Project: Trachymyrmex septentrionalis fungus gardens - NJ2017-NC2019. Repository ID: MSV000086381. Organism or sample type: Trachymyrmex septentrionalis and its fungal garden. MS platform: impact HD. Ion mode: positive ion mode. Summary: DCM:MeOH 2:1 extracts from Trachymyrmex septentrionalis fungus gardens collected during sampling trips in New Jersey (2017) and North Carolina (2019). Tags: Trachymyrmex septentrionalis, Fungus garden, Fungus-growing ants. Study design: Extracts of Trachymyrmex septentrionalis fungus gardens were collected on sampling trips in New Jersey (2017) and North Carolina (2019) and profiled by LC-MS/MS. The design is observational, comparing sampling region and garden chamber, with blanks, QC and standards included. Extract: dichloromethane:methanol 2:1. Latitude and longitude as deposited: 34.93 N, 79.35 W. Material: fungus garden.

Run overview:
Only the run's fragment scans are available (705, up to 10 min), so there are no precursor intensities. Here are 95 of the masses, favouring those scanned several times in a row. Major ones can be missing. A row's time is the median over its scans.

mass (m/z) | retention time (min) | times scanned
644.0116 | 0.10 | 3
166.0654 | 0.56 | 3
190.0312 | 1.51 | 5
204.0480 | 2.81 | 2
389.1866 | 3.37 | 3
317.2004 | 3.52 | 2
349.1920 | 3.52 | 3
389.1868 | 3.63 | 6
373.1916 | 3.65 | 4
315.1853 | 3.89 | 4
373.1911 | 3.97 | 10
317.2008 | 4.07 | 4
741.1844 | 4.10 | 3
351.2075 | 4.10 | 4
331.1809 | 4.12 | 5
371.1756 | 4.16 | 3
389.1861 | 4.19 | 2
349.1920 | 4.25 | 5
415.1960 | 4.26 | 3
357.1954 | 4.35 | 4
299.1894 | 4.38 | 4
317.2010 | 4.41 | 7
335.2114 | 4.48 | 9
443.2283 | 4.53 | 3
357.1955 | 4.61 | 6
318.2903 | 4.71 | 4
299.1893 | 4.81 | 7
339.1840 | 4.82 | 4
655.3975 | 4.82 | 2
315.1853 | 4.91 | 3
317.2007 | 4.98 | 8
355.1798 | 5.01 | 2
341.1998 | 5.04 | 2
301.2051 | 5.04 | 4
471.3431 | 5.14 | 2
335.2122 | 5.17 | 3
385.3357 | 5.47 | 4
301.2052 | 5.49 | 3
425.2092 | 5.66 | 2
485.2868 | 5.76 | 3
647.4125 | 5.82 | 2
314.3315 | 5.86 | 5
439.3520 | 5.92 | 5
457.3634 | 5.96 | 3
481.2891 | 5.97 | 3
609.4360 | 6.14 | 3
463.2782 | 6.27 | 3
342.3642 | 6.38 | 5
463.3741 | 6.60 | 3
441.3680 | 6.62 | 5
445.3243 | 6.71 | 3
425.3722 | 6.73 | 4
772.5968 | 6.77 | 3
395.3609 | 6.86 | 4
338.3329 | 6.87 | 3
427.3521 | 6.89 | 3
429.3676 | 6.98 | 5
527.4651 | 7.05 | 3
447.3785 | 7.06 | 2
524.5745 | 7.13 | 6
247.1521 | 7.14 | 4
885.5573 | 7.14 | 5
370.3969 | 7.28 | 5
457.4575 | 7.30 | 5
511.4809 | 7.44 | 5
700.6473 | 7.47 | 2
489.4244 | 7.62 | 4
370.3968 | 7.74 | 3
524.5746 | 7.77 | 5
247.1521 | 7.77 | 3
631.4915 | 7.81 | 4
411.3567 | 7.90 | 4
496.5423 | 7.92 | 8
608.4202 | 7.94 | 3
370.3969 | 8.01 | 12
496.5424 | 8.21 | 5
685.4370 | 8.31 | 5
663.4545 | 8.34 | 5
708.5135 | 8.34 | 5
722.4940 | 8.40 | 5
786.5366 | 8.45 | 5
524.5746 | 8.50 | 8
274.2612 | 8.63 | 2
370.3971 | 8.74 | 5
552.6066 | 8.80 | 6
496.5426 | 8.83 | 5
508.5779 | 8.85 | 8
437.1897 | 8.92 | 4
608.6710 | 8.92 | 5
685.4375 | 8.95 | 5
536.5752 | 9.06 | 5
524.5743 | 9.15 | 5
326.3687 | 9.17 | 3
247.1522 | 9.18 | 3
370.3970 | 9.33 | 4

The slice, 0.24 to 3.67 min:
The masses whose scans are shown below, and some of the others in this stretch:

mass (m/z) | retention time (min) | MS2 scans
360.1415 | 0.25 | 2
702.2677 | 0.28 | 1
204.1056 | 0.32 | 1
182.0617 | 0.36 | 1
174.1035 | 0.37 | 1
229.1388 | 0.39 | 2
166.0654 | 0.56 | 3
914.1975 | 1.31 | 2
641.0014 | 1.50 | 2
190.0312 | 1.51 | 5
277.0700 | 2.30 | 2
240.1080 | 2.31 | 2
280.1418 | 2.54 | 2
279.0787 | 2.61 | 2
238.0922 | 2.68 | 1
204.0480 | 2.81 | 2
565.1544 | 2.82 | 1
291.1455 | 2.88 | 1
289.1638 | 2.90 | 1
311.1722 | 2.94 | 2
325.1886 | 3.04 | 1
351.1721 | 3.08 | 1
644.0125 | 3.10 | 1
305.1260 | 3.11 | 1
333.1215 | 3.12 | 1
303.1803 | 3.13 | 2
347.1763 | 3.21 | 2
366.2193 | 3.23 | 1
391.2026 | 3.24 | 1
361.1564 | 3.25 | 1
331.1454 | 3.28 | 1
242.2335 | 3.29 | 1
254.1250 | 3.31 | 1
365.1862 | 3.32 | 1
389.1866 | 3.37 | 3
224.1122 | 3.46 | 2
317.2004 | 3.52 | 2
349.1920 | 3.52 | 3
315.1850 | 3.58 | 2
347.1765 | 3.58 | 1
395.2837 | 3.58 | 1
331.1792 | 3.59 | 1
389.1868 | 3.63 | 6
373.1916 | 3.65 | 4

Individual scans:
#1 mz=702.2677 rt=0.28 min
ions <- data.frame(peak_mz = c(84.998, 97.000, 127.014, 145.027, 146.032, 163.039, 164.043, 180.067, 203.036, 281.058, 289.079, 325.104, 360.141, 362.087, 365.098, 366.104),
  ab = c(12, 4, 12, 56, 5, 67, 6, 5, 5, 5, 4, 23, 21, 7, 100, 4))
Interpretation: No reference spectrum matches. No formula scored well.

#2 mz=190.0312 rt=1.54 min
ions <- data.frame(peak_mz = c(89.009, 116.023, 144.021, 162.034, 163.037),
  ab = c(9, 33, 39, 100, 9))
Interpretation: Reads as calcium adduct ion (CaC6H13NOCl+).

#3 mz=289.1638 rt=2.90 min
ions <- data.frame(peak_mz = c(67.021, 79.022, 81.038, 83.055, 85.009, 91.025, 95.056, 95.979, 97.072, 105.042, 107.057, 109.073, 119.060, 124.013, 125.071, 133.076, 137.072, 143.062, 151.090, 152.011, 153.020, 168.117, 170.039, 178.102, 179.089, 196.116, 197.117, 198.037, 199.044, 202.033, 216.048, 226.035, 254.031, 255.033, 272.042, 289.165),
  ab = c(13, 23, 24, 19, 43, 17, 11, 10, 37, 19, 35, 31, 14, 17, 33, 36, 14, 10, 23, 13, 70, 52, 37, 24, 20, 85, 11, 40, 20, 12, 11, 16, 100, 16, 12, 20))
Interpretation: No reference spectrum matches. No formula scored well. Low-mass fragments fit 133.076 C8H9N2+, 125.071 C6H9N2O+, 119.060 C7H7N2+.

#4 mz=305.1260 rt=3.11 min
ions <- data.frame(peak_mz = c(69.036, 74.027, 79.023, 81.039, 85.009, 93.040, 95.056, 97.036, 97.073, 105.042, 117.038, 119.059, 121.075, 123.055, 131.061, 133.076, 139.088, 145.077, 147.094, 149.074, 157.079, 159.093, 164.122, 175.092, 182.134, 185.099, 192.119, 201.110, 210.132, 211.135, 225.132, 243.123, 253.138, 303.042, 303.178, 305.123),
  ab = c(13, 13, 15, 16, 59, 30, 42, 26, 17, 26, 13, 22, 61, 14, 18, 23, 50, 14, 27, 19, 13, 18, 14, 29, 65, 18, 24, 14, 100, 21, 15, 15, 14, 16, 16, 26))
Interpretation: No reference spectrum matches. No formula scored well. Low-mass fragments fit 133.076 C8H9N2+, 123.055 C6H7N2O+.

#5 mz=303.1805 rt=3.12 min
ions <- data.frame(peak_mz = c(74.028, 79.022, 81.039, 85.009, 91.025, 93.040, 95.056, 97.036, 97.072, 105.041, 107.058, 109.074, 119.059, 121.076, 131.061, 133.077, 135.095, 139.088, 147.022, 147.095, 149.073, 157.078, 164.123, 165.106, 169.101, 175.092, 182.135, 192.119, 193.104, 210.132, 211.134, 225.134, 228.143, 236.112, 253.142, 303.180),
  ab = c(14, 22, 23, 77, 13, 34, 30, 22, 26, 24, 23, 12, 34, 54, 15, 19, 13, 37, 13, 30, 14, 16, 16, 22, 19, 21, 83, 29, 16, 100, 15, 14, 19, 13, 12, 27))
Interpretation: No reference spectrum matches. No formula scored well. Low-mass fragments fit 121.076 C7H9N2+.

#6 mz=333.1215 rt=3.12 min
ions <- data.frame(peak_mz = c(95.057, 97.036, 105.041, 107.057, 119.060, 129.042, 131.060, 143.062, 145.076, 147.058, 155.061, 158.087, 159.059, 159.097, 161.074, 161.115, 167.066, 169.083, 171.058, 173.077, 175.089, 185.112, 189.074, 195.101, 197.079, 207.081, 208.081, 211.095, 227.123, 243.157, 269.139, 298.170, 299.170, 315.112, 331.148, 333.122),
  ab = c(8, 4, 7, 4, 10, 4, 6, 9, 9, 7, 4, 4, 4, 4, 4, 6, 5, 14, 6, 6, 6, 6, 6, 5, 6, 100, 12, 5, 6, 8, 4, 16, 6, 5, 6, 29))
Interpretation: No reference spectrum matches. Candidate ion formulas, none certain: C13H22N2O6P+ 0.56. The first would be C13H21N2O6P as [M+H]+. If C13H22N2O6P+: assigned ions: 145.076 C9H9N2+, 131.060 C8H7N2+, 119.060 C7H7N2+.

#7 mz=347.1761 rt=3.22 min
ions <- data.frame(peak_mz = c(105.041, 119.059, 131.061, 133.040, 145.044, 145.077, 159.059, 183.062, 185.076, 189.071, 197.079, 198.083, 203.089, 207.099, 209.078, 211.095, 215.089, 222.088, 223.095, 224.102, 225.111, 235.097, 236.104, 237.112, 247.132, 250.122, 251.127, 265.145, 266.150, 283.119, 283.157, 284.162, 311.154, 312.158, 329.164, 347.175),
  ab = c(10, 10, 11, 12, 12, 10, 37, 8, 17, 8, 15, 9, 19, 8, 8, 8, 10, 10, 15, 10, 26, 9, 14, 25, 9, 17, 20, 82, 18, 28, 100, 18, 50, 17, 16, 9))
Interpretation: Best ion formula, uncertain: C22H23N2O2+. Another ion of the same compound would help confirm this.

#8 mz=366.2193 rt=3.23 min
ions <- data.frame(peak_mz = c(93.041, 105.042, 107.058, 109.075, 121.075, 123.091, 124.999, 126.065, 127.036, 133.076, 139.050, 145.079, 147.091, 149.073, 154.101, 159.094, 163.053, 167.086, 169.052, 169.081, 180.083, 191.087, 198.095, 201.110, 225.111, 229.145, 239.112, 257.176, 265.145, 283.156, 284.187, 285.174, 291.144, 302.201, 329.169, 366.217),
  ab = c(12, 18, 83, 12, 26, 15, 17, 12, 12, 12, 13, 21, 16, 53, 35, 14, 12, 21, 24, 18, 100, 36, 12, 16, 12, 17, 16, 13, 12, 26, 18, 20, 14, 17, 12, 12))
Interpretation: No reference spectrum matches. No formula scored well. Low-mass fragments fit 167.086 C13H11+, 139.050 C6H7N2O2+, 133.076 C8H9N2+.

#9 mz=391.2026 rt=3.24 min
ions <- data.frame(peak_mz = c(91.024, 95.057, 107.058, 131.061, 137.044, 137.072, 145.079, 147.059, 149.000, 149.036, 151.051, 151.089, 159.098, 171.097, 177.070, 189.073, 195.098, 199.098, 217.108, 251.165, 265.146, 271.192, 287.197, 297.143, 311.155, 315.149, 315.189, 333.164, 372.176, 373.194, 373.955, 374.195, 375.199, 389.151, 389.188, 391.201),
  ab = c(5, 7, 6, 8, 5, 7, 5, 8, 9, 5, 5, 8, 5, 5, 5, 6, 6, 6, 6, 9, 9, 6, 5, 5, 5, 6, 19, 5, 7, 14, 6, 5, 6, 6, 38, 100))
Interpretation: Best ion formula, uncertain: C24H27N2O3+.

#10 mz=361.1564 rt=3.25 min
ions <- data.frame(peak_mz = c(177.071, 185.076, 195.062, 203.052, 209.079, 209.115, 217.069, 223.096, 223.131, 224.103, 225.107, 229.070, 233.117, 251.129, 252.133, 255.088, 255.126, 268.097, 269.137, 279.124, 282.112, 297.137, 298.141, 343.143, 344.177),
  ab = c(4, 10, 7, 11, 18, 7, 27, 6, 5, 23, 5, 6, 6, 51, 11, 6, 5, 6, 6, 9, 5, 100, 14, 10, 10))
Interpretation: Best ion formula, uncertain: C19H22FN2O4+. A better scan would help confirm this.

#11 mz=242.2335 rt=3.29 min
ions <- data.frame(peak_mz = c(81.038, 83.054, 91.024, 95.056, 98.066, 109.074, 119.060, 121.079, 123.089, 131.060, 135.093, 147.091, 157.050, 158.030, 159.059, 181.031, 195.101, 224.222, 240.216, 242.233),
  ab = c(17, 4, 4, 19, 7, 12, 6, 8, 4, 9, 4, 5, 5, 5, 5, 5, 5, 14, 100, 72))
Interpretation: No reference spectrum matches. No formula scored well. Mass differences fit H2O to 224.222.

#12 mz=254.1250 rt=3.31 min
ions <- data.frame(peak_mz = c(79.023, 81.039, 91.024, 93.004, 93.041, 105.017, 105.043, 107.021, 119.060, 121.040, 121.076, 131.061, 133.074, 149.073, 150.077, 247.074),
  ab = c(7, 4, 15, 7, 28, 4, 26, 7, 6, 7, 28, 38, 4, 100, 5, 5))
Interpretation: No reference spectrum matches. No formula scored well. Low-mass fragments fit 131.061 C8H7N2+, 121.076 C7H9N2+.

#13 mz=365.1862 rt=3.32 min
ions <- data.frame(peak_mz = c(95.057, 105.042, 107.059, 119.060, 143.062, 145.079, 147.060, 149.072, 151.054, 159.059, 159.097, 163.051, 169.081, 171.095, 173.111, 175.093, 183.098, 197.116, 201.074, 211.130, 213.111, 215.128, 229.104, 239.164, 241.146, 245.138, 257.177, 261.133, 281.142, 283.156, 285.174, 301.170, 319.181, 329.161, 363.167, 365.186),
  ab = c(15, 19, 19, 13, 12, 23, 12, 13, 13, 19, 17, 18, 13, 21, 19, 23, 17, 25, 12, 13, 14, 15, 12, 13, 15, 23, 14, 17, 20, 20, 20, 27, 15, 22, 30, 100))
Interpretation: Best ion formula, uncertain: C22H25N2O3+. A better scan would help confirm this.

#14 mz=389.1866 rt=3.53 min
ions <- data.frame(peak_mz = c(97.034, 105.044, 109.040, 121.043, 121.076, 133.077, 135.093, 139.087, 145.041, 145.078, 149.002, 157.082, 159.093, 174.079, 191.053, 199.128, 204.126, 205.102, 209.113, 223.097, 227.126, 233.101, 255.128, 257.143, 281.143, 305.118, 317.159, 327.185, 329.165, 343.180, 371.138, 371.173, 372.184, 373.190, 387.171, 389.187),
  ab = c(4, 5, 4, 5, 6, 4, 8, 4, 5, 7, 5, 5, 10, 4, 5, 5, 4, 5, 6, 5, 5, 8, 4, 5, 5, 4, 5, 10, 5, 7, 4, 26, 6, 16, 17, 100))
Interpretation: Best ion formula, uncertain: C24H25N2O3+. A better scan would help confirm this.

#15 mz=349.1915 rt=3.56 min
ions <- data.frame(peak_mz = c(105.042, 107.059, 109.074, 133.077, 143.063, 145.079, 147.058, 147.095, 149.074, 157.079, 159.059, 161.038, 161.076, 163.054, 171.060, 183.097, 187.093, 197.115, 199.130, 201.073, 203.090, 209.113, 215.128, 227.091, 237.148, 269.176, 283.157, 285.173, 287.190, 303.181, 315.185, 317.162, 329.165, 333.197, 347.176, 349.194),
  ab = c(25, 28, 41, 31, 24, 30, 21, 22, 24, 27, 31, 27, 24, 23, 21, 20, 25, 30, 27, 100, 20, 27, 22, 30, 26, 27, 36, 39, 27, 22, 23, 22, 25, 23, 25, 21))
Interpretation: Best ion formula, uncertain: C22H25N2O2+. Another ion of the same compound would help confirm this. Much of the strong signal is not assigned to this ion.

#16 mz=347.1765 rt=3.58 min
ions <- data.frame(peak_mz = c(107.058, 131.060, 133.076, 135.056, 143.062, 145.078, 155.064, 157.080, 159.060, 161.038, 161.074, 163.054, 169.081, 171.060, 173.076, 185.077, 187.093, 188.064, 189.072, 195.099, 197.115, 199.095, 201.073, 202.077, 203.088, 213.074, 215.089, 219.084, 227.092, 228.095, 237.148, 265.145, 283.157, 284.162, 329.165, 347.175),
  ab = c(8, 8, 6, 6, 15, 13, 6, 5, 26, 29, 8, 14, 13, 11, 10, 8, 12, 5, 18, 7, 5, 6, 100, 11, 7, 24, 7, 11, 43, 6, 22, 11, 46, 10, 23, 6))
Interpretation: Best ion formula, uncertain: C22H23N2O2+. Another ion of the same compound would help confirm this. Much of the strong signal is not assigned to this ion.

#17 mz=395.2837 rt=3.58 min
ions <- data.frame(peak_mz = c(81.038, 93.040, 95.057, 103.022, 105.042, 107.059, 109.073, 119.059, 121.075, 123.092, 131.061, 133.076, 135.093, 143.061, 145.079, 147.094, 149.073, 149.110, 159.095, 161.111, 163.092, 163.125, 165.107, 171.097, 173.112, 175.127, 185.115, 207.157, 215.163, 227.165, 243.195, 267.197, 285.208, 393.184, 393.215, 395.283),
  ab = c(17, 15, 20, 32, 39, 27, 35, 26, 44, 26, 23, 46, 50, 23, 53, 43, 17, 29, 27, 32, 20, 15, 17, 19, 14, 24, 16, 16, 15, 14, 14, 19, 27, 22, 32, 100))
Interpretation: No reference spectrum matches. No formula scored well. Low-mass fragments fit 143.061 C9H7N2+, 133.076 C8H9N2+, 131.061 C8H7N2+, 123.092 C7H11N2+.

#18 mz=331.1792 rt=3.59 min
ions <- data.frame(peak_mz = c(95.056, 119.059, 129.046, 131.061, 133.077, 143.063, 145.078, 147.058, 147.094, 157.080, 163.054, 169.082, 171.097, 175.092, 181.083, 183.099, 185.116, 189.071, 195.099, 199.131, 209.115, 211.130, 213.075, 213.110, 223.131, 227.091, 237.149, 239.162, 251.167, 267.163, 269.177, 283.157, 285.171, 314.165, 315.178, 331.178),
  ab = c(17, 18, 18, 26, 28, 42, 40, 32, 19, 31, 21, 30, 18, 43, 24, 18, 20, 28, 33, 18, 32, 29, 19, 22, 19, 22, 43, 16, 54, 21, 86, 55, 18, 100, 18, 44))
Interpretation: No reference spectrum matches. No formula scored well. Mass differences fit CH2O2 + H2O to 267.163.

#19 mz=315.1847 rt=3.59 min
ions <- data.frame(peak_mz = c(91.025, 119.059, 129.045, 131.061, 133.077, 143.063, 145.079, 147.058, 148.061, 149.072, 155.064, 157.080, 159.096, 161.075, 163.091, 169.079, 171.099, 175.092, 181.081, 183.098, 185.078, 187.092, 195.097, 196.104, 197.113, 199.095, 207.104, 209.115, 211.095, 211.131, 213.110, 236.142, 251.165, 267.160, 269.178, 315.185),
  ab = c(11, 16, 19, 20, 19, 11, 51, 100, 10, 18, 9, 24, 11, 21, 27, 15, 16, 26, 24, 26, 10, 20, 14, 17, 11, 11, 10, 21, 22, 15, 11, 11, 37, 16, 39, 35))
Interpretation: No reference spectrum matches. No formula scored well. Mass differences fit CH2O2 to 269.178. Low-mass fragments fit 129.045 C8H5N2+.

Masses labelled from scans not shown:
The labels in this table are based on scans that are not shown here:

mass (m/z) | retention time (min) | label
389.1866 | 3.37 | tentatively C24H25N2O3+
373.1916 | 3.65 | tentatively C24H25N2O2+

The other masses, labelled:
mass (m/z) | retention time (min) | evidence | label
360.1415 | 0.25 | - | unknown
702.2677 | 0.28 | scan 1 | unknown
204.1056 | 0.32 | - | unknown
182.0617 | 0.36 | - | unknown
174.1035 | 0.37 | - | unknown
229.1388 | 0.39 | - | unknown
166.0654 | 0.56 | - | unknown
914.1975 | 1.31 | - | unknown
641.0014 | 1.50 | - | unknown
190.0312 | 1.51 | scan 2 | probably a calcium adduct ion
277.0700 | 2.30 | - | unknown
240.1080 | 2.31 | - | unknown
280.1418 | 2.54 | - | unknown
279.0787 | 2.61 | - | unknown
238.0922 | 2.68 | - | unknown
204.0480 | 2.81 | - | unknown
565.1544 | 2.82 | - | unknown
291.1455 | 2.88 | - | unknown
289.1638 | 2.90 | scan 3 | unknown
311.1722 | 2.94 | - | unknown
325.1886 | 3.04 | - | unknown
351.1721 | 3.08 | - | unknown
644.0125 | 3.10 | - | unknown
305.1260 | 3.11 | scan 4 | unknown
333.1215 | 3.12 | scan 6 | unknown
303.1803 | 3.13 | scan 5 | unknown
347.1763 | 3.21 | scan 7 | tentatively C22H23N2O2+
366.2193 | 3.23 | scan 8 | unknown
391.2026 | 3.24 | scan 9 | tentatively C24H27N2O3+
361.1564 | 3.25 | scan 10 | tentatively C19H22FN2O4+
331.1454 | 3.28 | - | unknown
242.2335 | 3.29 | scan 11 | unknown
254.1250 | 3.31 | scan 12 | unknown
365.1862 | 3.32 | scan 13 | tentatively C22H25N2O3+
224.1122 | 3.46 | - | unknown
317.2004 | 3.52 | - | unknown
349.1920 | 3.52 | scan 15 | tentatively C22H25N2O2+ (the spectrum may be mixed)
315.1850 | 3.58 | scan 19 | unknown
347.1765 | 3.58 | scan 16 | tentatively C22H23N2O2+ (the spectrum may be mixed)
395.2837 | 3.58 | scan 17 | unknown
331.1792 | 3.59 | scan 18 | unknown
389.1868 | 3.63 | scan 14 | tentatively C24H25N2O3+